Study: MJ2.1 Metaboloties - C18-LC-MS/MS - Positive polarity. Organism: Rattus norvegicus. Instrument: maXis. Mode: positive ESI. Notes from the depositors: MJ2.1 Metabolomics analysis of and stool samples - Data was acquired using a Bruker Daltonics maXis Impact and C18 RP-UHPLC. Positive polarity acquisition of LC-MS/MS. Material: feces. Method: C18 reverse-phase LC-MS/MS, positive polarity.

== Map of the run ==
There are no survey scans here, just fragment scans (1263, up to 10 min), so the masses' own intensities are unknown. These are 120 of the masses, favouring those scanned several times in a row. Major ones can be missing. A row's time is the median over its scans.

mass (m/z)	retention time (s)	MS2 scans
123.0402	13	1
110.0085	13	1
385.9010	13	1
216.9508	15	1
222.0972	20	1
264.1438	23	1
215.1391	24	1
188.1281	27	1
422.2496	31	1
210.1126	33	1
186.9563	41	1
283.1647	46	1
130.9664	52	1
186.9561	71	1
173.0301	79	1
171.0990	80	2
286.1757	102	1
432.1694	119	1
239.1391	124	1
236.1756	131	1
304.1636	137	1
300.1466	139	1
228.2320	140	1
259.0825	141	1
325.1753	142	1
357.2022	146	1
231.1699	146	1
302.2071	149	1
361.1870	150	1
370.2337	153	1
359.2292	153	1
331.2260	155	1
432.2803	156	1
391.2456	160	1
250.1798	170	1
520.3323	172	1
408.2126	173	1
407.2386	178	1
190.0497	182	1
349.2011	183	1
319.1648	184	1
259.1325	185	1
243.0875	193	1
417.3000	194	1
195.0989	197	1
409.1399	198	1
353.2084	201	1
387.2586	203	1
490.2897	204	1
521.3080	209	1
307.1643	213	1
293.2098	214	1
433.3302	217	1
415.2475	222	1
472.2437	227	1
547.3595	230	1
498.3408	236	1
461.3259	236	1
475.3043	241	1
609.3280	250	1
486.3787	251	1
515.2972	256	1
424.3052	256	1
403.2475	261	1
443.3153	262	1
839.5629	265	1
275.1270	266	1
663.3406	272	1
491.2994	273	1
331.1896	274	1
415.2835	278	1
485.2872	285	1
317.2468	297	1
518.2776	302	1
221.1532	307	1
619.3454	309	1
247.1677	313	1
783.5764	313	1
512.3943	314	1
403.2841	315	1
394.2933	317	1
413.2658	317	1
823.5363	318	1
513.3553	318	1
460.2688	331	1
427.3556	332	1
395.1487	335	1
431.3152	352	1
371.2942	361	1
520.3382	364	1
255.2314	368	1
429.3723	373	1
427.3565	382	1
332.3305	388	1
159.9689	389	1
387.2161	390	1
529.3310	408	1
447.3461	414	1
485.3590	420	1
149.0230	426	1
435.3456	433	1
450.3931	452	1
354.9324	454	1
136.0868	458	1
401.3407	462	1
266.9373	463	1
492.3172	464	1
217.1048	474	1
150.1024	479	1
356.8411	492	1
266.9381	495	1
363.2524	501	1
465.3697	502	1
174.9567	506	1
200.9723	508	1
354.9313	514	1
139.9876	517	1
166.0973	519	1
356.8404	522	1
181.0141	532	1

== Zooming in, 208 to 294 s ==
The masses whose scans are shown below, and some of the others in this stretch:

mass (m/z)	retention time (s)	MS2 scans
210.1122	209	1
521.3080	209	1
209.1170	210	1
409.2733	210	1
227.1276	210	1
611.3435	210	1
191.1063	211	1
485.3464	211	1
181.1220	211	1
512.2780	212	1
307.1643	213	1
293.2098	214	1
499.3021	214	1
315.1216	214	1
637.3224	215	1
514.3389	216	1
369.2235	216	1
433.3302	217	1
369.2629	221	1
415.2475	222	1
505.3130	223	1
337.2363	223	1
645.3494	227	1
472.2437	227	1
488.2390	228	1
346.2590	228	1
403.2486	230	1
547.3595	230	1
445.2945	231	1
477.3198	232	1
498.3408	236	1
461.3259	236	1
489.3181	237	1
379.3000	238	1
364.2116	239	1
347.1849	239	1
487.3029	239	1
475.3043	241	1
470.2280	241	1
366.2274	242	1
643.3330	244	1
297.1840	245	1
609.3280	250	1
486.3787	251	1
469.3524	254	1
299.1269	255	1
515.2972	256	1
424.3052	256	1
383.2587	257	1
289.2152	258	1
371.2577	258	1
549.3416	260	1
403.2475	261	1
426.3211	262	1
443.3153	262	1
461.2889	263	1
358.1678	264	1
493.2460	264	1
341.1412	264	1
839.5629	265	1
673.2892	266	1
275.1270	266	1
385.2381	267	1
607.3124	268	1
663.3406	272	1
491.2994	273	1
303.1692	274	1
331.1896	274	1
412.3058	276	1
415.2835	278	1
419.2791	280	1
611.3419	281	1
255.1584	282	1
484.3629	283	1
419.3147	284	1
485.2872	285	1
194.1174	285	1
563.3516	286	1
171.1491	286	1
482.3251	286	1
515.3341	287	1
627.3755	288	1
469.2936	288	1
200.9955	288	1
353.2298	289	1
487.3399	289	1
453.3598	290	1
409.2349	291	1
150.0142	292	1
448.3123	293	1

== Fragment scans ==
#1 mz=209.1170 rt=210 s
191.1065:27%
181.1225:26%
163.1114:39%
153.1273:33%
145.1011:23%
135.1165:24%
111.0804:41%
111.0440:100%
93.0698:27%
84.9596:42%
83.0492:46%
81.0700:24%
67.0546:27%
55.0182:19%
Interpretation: Composition C12H17O3+; not identified further.
Annotated peaks: 55.0182 = C3H3O+; 67.0546 = C5H7+; 81.0700 = C6H9+; 83.0492 = C5H7O+; 93.0698 = C7H9+; 111.0440 = C6H7O2+; 111.0804 = C7H11O+; 135.1165 = C10H15+; 145.1011 = C11H13+; 153.1273 = C10H17O+; 163.1114 = C11H15O+; 181.1225 = C11H17O2+; 191.1065 = C12H15O2+

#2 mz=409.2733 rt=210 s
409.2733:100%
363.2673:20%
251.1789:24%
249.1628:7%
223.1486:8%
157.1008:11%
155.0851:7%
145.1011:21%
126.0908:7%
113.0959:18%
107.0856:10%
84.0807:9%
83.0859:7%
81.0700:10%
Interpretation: Precursor loses CH2O2 to 363.2673. Fragments with one fitting formula: 157.1008 C12H13+, 155.0851 C12H11+, 145.1011 C11H13+, 113.0959 C7H13O+, 107.0856 C8H11+, 84.0807 C5H10N+, 83.0859 C6H11+, 81.0700 C6H9+. Often a marker: 84.0807 (lysine or pipecolate immonium); isomers are possible. No confident formula. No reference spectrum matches.

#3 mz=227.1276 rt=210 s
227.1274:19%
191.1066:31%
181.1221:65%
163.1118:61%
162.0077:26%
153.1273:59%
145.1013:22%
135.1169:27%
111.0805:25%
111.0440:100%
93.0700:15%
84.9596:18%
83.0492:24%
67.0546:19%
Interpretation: Ion C12H19O4+, likely [M+H]+ of C12H18O4; structure open.
Annotated peaks: 67.0546 = C5H7+; 83.0492 = C5H7O+; 93.0700 = C7H9+; 111.0440 = C6H7O2+; 111.0805 = C7H11O+; 135.1169 = C10H15+; 145.1013 = C11H13+; 153.1273 = C10H17O+; 163.1118 = C11H15O+; 181.1221 = C11H17O2+; 191.1066 = C12H15O2+; 227.1274 = precursor

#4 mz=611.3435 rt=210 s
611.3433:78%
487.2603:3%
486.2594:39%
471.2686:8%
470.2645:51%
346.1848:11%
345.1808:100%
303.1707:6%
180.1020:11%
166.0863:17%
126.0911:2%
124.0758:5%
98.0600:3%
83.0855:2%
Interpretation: Ion C33H47N4O7+, likely [M+H]+ of C33H46N4O7; structure open. Likely class: Tetrapyrroles and derivatives.
Candidates for C33H46N4O7 [M+H]+, with the chance of each: CCC1C(C=C2NC(Cc3[nH]c(CC4NC(=O)C(C(C)O)=C4C)c(C)c3CCC(=O)O)=C(CCC(=O)O)C2C)NC(=O)C1C 0.09; CCC1C(CC2=NC(Cc3[nH]c(CC4NC(=O)C(CCO)=C4C)c(C)c3CCC(=O)O)C(CCC(=O)O)=C2C)NC(=O)C1C (in silico) 0.07; CCC1=C(C)C(Cc2[nH]c(Cc3[nH]c(CC4NC(=O)C(C)C4CCO)c(C)c3CCC(=O)O)c(CCC(=O)O)c2C)NC1=O (in silico) 0.04; something else 0.80
Annotated peaks: 124.0758 = C7H10NO+; 166.0863 = C9H12NO2+; 180.1020 = C10H14NO2+; 303.1707 = C17H23N2O3+; 345.1808 = C19H25N2O4+; 470.2645 = C26H36N3O5+; 486.2594 = C26H36N3O6+; 611.3433 = precursor

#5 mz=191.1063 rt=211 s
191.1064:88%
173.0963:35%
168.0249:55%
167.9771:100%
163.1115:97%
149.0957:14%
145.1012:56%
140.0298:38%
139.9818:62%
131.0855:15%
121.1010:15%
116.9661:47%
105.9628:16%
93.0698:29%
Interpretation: Elutes with scan 3, and the two masses fit one molecule, C12H18O4, as [M+H]+ there and [M+H-2H2O]+ here. So this ion is probably C12H15O2+.
Candidates for C12H14O2 [M+H]+, with the chance of each: Ligustilide, CCCC=C1OC(=O)C2=C1CCC=C2 0.18; something else 0.82
Annotated peaks: 93.0698 = C7H9+; 121.1010 = C9H13+; 131.0855 = C10H11+; 145.1012 = C11H13+; 149.0957 = C10H13O+; 163.1115 = C11H15O+; 173.0963 = C12H13O+; 191.1064 = precursor

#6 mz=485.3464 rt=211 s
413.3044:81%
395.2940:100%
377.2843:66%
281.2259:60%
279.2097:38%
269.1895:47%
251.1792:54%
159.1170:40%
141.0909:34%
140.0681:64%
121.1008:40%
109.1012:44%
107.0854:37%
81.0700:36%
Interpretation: Best ion formula, uncertain: C27H49O7+. Likely class: Steroids and steroid derivatives.
Candidates for C27H48O7 [M+H]+, with the chance of each: CC(CO)CCCC(C)C1C(O)C(O)C2C1(C)CCC1C3(C)CCC(O)C(O)C3C(O)CC12O 0.21; CC(CO)CCCC(C)C1C(O)C(O)C2C3C(O)C(O)C4(O)CC(O)CCC4(C)C3CCC12C 0.09; CC(CO)CCCC(C)C1C(O)C(O)C2C1(C)CCC1C3(C)CCC(O)CC3C(O)C(O)C12O 0.07; CC(CCC(O)C(C)(C)O)C1CC(O)C2C1(C)CCC1C3(C)CCC(O)C(O)C3C(O)CC12O 0.06; something else 0.57
Annotated peaks: 81.0700 = C6H9+; 107.0854 = C8H11+; 109.1012 = C8H13+; 121.1008 = C9H13+; 141.0909 = C8H13O2+; 159.1170 = C12H15+; 251.1792 = C19H23+; 395.2940 = C27H39O2+; 413.3044 = C27H41O3+

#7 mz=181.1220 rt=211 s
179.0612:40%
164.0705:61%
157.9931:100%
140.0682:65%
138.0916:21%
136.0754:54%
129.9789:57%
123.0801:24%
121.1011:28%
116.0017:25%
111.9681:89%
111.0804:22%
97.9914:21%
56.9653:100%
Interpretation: Precursor loses C2H4O2 to 121.1011. Fragments with one fitting formula: 138.0916 C8H12NO+, 136.0754 C8H10NO+, 121.1011 C9H13+, 111.0804 C7H11O+. Often a marker: 136.0754 (tyrosine immonium); isomers are possible. No confident formula. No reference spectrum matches.

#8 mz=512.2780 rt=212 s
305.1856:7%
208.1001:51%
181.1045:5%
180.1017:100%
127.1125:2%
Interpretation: Best ion formula, uncertain: C25H42N3O6S+.
Annotated peaks: 180.1017 = C10H14NO2+; 208.1001 = C8H18NO3S+; 305.1856 = C17H25N2O3+

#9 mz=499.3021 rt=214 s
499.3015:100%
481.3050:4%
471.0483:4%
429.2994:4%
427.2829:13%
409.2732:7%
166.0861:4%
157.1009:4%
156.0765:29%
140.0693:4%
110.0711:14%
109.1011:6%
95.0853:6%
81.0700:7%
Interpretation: Best ion formula, uncertain: C28H44NaO6+. This ion alone may not settle the call.
Annotated peaks: 81.0700 = C6H9+; 95.0853 = C7H11+; 109.1011 = C8H13+; 157.1009 = C12H13+; 409.2732 = C27H37O3+; 429.2994 = C27H41O4+; 499.3015 = precursor

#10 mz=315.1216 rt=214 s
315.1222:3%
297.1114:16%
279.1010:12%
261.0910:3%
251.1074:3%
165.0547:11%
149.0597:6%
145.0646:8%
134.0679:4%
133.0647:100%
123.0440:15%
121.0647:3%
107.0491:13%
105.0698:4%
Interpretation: Ion C18H19O5+, likely [M+H]+ of C18H18O5; structure open. Likely class: Furanoid lignans.
Candidates for C18H18O5 [M+H]+, with the chance of each: 5-Hydroxyenterolactone, O=C1OCC(Cc2cccc(O)c2)C1Cc1cc(O)cc(O)c1 0.26; 4'-Hydroxyenterolactone, O=C1OCC(Cc2ccc(O)c(O)c2)C1Cc1cccc(O)c1 0.10; 4-Hydroxyenterolactone, O=C1OCC(Cc2cccc(O)c2)C1Cc1ccc(O)c(O)c1 0.08; 6'-Hydroxyenterolactone, O=C1OCC(Cc2cc(O)ccc2O)C1Cc1cccc(O)c1 0.04; 6-Hydroxyenterolactone, O=C1OCC(Cc2cccc(O)c2)C1Cc1cc(O)ccc1O 0.04; something else 0.48
Annotated peaks: 105.0698 = C8H9+; 107.0491 = C7H7O+; 123.0440 = C7H7O2+; 133.0647 = C9H9O+; 145.0646 = C10H9O+; 149.0597 = C9H9O2+; 165.0547 = C9H9O3+; 279.1010 = C18H15O3+; 297.1114 = C18H17O4+; 315.1222 = precursor

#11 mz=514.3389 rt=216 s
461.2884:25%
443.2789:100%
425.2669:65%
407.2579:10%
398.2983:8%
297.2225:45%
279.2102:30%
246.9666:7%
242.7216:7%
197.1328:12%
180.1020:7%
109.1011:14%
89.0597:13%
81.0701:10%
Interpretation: Ion C27H48NO8+, likely [M+NH4]+ of C27H44O8; structure open.
Annotated peaks: 81.0701 = C6H9+; 109.1011 = C8H13+; 180.1020 = C10H14NO2+; 197.1328 = C15H17+; 279.2102 = C21H27+; 425.2669 = C27H37O4+; 443.2789 = C27H39O5+; 461.2884 = C27H41O6+

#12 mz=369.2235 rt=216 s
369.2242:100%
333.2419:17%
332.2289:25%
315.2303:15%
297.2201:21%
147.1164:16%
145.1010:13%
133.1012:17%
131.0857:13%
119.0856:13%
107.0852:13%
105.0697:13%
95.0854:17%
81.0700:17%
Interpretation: Fragments with one fitting formula: 147.1164 C11H15+, 145.1010 C11H13+, 133.1012 C10H13+, 131.0857 C10H11+, 119.0856 C9H11+, 107.0852 C8H11+, 105.0697 C8H9+, 95.0854 C7H11+, 81.0700 C6H9+. No confident formula. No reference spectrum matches.

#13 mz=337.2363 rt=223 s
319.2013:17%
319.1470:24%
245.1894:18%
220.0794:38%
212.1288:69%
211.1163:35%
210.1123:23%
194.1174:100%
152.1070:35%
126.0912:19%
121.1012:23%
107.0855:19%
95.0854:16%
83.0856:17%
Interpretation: Fragments with one fitting formula: 126.0912 C7H12NO+, 121.1012 C9H13+, 107.0855 C8H11+, 95.0854 C7H11+, 83.0856 C6H11+. No confident formula. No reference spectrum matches.

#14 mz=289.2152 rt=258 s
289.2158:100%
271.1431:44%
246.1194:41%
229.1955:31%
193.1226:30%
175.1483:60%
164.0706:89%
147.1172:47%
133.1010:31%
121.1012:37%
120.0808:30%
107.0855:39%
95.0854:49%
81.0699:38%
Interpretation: Fragments with one fitting formula: 147.1172 C11H15+, 133.1010 C10H13+, 121.1012 C9H13+, 107.0855 C8H11+, 95.0854 C7H11+, 81.0699 C6H9+. No confident formula. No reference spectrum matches.

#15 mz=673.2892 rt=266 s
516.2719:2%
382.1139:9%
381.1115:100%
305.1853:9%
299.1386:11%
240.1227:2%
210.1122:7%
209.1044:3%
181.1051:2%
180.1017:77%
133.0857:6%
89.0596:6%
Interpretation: Fragments with one fitting formula: 133.0857 C6H13O3+, 89.0596 C4H9O2+. No confident formula. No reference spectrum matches.

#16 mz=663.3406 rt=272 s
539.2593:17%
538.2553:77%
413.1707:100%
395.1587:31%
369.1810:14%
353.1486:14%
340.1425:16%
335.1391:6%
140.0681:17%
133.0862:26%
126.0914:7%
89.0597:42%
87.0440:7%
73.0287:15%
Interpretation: Fragments with one fitting formula: 133.0862 C6H13O3+, 126.0914 C7H12NO+, 89.0597 C4H9O2+, 87.0440 C4H7O2+, 73.0287 C3H5O2+. Often a marker: 133.0862 (polyethylene glycol unit), 89.0597 (polyethylene glycol unit); isomers are possible. No confident formula. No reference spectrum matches.

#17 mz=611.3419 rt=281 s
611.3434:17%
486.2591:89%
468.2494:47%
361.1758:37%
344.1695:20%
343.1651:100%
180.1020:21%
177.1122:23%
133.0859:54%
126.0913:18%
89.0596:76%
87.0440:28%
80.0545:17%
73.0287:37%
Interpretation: Ion C33H47N4O7+, likely [M+H]+ of C33H46N4O7; structure open. A better scan would help confirm this.
Annotated peaks: 73.0287 = C3H5O2+; 87.0440 = C4H7O2+; 126.0913 = C7H12NO+; 180.1020 = C10H14NO2+; 343.1651 = C19H23N2O4+; 361.1758 = C19H25N2O5+; 468.2494 = C26H34N3O5+; 486.2591 = C26H36N3O6+; 611.3434 = precursor

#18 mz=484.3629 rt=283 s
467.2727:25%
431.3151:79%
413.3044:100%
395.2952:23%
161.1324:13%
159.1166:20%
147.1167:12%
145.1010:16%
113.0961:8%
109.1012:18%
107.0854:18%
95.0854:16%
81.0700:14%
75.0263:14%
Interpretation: Ion C27H50NO6+, likely [M+NH4]+ of C27H46O6; structure open. Likely class: Steroids and steroid derivatives.
Candidates for C27H46O6 [M+NH4]+, with the chance of each: CC(CCC(O)C(C)C(=O)O)C1CCC2C3C(O)CC4CC(O)CCC4(C)C3CC(O)C12C 0.16; CC(CCCC(CO)C(=O)O)C1CCC2C3C(O)CC4CC(O)CCC4(C)C3CC(O)C12C 0.15; CC(CC(O)CC(C)C1CCC2C3C(O)CC4CC(O)CCC4(C)C3CC(O)C12C)C(=O)O 0.09; CC(CCCC(C)C1CCC2C3C(O)C(O)C4CC(O)CCC4(C)C3CC(O)C12C)C(=O)O 0.04; CC(CCC(O)C(C)C1CCC2C3C(O)CC4CC(O)CCC4(C)C3CC(O)C12C)C(=O)O 0.03; something else 0.53
Annotated peaks: 81.0700 = C6H9+; 95.0854 = C7H11+; 107.0854 = C8H11+; 109.1012 = C8H13+; 113.0961 = C7H13O+; 145.1010 = C11H13+; 147.1167 = C11H15+; 159.1166 = C12H15+; 161.1324 = C12H17+; 395.2952 = C27H39O2+; 413.3044 = C27H41O3+; 431.3151 = C27H43O4+

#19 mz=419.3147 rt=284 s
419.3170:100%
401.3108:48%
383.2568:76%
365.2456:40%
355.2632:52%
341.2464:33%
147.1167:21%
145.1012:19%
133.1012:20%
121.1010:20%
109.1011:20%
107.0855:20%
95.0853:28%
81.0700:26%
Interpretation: Best ion formula, uncertain: C26H43O4+.
Candidates for C26H42O4 [M+H]+, with the chance of each: CCC1C(=O)C2C3CCC(C(C)CCC(=O)O)C3(C)CCC2C2(C)CCC(O)CC12 0.06; CCOC(=O)CCC(C)C1CCC2C3CC(=O)C4CC(O)CCC4(C)C3CCC12C (in silico) 0.05; Maxacalcitol, C=C1C(=CC=C2CCCC3(C)C2CCC3C(C)OCCC(C)(C)O)CC(O)CC1O 0.03; something else 0.86
Annotated peaks: 81.0700 = C6H9+; 95.0853 = C7H11+; 107.0855 = C8H11+; 109.1011 = C8H13+; 121.1010 = C9H13+; 133.1012 = C10H13+; 145.1012 = C11H13+; 147.1167 = C11H15+; 341.2464 = C23H33O2+; 355.2632 = C24H35O2+; 419.3170 = precursor

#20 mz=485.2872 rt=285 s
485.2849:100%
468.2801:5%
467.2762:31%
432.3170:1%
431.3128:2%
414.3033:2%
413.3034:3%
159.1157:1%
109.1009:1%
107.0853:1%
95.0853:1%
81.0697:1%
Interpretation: Ion C27H42NaO6+, likely [M+Na]+ of C27H42O6; structure open.
Annotated peaks: 467.2762 = C27H40NaO5+; 485.2849 = precursor

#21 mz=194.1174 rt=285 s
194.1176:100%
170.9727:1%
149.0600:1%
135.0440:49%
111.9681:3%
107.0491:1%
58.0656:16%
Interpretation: Tentatively (4-carboxyphenyl)methyl-trimethylazanium, C[N+](C)(C)Cc1ccc(C(=O)O)cc1 (C11H16NO2, [M]+).
Candidates for C11H16NO2 [M]+, with the chance of each: (4-carboxyphenyl)methyl-trimethylazanium, C[N+](C)(C)Cc1ccc(C(=O)O)cc1 0.58; (3-carboxyphenyl)methyl-trimethylazanium, C[N+](C)(C)Cc1cccc(C(=O)O)c1 0.06; something else 0.36
Annotated peaks: 58.0656 = C3H8N+; 135.0440 = C8H7O2+; 194.1176 = precursor

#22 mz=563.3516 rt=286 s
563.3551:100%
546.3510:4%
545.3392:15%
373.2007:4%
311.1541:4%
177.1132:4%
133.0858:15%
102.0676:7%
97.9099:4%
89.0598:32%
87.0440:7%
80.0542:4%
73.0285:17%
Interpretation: Fragments with one fitting formula: 133.0858 C6H13O3+, 89.0598 C4H9O2+, 87.0440 C4H7O2+, 73.0285 C3H5O2+. Often a marker: 133.0858 (polyethylene glycol unit), 89.0598 (polyethylene glycol unit); isomers are possible. No confident formula. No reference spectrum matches.

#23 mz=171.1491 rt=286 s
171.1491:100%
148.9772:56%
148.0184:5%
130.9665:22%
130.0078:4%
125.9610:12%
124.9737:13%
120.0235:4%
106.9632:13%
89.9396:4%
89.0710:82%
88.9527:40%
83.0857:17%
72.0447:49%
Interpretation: Composition C9H19N2O+; not identified further.

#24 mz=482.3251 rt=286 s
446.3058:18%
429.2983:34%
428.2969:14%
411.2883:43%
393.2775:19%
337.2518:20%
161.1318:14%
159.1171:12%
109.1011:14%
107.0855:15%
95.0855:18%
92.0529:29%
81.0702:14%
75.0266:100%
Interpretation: Fragments with one fitting formula: 161.1318 C12H17+, 159.1171 C12H15+, 109.1011 C8H13+, 107.0855 C8H11+, 95.0855 C7H11+, 81.0702 C6H9+. No confident formula. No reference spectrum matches.

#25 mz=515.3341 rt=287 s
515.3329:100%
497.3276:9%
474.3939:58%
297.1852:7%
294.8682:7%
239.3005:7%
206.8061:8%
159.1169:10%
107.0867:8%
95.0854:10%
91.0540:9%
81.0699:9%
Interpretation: Best ion formula, uncertain: C29H48NaO6+.

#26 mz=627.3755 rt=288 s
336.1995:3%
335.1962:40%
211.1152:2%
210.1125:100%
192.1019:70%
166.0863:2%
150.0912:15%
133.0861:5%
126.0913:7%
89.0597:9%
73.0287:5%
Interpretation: Fragments with one fitting formula: 150.0912 C9H12NO+, 133.0861 C6H13O3+, 126.0913 C7H12NO+, 89.0597 C4H9O2+. No confident formula. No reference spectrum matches.

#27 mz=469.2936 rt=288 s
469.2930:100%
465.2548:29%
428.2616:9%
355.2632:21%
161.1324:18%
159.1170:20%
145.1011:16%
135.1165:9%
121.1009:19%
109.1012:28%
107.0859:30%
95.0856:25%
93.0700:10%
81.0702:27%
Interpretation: Best ion formula, uncertain: C29H41O5+.
Annotated peaks: 81.0702 = C6H9+; 93.0700 = C7H9+; 95.0856 = C7H11+; 107.0859 = C8H11+; 109.1012 = C8H13+; 121.1009 = C9H13+; 135.1165 = C10H15+; 145.1011 = C11H13+; 159.1170 = C12H15+; 161.1324 = C12H17+; 355.2632 = C24H35O2+; 469.2930 = precursor

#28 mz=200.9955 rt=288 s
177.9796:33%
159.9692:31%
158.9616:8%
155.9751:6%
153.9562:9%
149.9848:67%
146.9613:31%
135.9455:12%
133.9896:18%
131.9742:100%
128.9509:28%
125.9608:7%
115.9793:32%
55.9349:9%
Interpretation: Reads as inorganic or metal-containing ion.

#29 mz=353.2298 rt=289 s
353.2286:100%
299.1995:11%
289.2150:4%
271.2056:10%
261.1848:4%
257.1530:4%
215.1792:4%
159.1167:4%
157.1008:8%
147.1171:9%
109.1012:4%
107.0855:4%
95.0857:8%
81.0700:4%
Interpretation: Precursor loses 3 H2O to 299.1995, CH2O2 + H2O to 289.2150. Fragments with one fitting formula: 159.1167 C12H15+, 157.1008 C12H13+, 147.1171 C11H15+, 109.1012 C8H13+, 107.0855 C8H11+, 95.0857 C7H11+, 81.0700 C6H9+. No confident formula. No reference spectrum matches.

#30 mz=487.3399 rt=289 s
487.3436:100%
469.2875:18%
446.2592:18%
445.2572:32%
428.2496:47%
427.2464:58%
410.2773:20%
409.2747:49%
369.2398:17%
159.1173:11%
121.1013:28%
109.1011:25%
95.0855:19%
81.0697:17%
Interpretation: Composition C30H47O5+; not identified further. A better scan would help confirm this.
Annotated peaks: 81.0697 = C6H9+; 95.0855 = C7H11+; 109.1011 = C8H13+; 121.1013 = C9H13+; 159.1173 = C12H15+; 409.2747 = C27H37O3+; 487.3436 = precursor

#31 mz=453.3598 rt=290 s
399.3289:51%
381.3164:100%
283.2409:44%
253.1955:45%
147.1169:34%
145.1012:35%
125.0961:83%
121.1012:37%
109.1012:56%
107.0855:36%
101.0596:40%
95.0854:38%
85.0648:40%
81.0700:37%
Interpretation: Tentatively 5beta-Bufol, CC(CCCC(C)(O)CO)C1CCC2C3C(O)CC4CC(O)CCC4(C)C3CC(O)C12C or a related isomer (C27H48O5, [M+H]+). Likely class: Steroids and steroid derivatives.
Annotated peaks: 81.0700 = C6H9+; 85.0648 = C5H9O+; 95.0854 = C7H11+; 101.0596 = C5H9O2+; 107.0855 = C8H11+; 109.1012 = C8H13+; 121.1012 = C9H13+; 125.0961 = C8H13O+; 145.1012 = C11H13+; 147.1169 = C11H15+; 381.3164 = C27H41O+

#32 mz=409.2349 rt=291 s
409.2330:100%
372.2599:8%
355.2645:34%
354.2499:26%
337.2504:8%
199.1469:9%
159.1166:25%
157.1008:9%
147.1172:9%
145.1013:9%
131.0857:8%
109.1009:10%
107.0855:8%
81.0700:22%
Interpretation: Fragments with one fitting formula: 159.1166 C12H15+, 157.1008 C12H13+, 147.1172 C11H15+, 145.1013 C11H13+, 131.0857 C10H11+, 109.1009 C8H13+, 107.0855 C8H11+, 81.0700 C6H9+. No confident formula. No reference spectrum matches.

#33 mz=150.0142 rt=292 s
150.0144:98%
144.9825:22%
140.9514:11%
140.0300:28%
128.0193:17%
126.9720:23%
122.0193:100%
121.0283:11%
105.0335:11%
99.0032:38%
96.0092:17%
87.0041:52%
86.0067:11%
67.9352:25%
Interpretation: Probably not a sample metabolite as such: magnesium adduct ion, MgC4H7O3Na+.

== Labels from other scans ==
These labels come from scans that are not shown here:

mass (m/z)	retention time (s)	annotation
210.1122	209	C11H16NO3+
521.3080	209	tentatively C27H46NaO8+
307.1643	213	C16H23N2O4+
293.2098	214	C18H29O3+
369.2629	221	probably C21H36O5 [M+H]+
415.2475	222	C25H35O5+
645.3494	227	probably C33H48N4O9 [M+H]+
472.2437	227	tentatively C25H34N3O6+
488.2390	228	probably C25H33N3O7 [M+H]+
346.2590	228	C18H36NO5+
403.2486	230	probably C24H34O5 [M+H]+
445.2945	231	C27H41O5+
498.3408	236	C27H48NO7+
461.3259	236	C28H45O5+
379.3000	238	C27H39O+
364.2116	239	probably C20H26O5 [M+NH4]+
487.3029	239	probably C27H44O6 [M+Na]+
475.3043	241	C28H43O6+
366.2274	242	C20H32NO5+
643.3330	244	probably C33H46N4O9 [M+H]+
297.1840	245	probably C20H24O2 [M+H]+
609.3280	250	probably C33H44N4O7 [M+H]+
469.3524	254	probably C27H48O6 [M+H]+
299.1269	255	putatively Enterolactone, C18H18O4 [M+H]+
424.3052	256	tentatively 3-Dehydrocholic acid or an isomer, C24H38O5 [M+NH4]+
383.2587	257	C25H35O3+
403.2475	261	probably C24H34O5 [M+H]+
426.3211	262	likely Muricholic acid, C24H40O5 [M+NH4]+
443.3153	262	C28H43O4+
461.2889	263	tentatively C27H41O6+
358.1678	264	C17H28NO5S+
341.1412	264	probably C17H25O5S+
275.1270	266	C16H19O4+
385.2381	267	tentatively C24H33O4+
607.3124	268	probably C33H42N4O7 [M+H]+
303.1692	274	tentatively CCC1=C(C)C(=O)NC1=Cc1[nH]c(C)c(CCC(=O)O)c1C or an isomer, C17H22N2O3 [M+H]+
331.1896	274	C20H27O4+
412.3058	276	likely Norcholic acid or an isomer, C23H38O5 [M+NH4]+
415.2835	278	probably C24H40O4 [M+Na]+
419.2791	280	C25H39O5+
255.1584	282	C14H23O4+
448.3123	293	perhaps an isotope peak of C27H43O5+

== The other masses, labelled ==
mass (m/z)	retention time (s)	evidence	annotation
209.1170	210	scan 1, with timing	probably [M+H-H2O]+ of the molecule that gives 227.1276 (C12H18O4)
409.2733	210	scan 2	no label
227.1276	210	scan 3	probably C12H18O4 [M+H]+
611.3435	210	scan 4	probably C33H46N4O7 [M+H]+
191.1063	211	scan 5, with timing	probably [M+H-2H2O]+ of the molecule that gives 227.1276 (C12H18O4)
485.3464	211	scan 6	tentatively C27H49O7+
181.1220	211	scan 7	no label
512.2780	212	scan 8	tentatively C25H42N3O6S+
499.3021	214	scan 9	tentatively C28H44NaO6+
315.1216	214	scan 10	probably C18H18O5 [M+H]+
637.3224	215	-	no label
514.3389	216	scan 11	probably C27H44O8 [M+NH4]+
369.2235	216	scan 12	no label
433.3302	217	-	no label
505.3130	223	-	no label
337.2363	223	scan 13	no label
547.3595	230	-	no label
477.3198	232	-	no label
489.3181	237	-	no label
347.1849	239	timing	probably [M+H]+ of the molecule that gives 364.2116 (C20H26O5)
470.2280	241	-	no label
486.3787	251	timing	probably [M+NH4]+ of the molecule that gives 469.3524 (C27H48O6)
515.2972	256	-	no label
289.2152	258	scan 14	no label
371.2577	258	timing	probably [M+H-2H2O]+ of the molecule that gives 424.3052 (tentatively 3-Dehydrocholic acid or an isomer)
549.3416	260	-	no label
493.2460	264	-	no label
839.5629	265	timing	probably [2M+Na]+ of the molecule that gives 426.3211 (likely Muricholic acid)
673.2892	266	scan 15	no label
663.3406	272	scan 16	no label
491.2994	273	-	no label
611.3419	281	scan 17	probably C33H46N4O7 [M+H]+
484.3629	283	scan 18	probably C27H46O6 [M+NH4]+
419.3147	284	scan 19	tentatively C26H43O4+
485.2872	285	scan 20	probably C27H42O6 [M+Na]+
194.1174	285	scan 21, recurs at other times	tentatively (4-carboxyphenyl)methyl-trimethylazanium, C11H16NO2 [M]+, usually a lab contaminant (perhaps background, or a peak's tail)
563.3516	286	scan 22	no label
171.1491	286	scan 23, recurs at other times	probably C9H19N2O+ (perhaps background, or a peak's tail)
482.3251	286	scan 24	no label
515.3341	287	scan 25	tentatively C29H48NaO6+
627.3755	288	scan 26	no label
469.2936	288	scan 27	tentatively C29H41O5+
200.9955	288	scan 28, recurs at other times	probably an inorganic or metal-containing ion (perhaps background, or a peak's tail)
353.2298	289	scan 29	no label
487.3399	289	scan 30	probably C30H47O5+
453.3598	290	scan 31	tentatively 5beta-Bufol or an isomer, C27H48O5 [M+H]+
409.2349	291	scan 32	no label
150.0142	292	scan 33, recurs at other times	probably a magnesium adduct ion (perhaps background, or a peak's tail)

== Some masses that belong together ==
- At 210 s, 3 masses probably come from one molecule, C12H18O4: 227.1276 [M+H]+, 209.1170 [M+H-H2O]+ and 191.1063 [M+H-2H2O]+.
- At 239 s, 2 masses probably come from one molecule, C20H26O5: 364.2116 [M+NH4]+ and 347.1849 [M+H]+.
- At 254 s, 2 masses probably come from one molecule, C27H48O6: 469.3524 [M+H]+ and 486.3787 [M+NH4]+.
- At 256 s, 2 masses probably come from one molecule, tentatively 3-Dehydrocholic acid or an isomer (C24H38O5): 424.3052 [M+NH4]+ and 371.2577 [M+H-2H2O]+.
- At 262 s, 2 masses probably come from one molecule, likely Muricholic acid (C24H40O5): 426.3211 [M+NH4]+ and 839.5629 [2M+Na]+.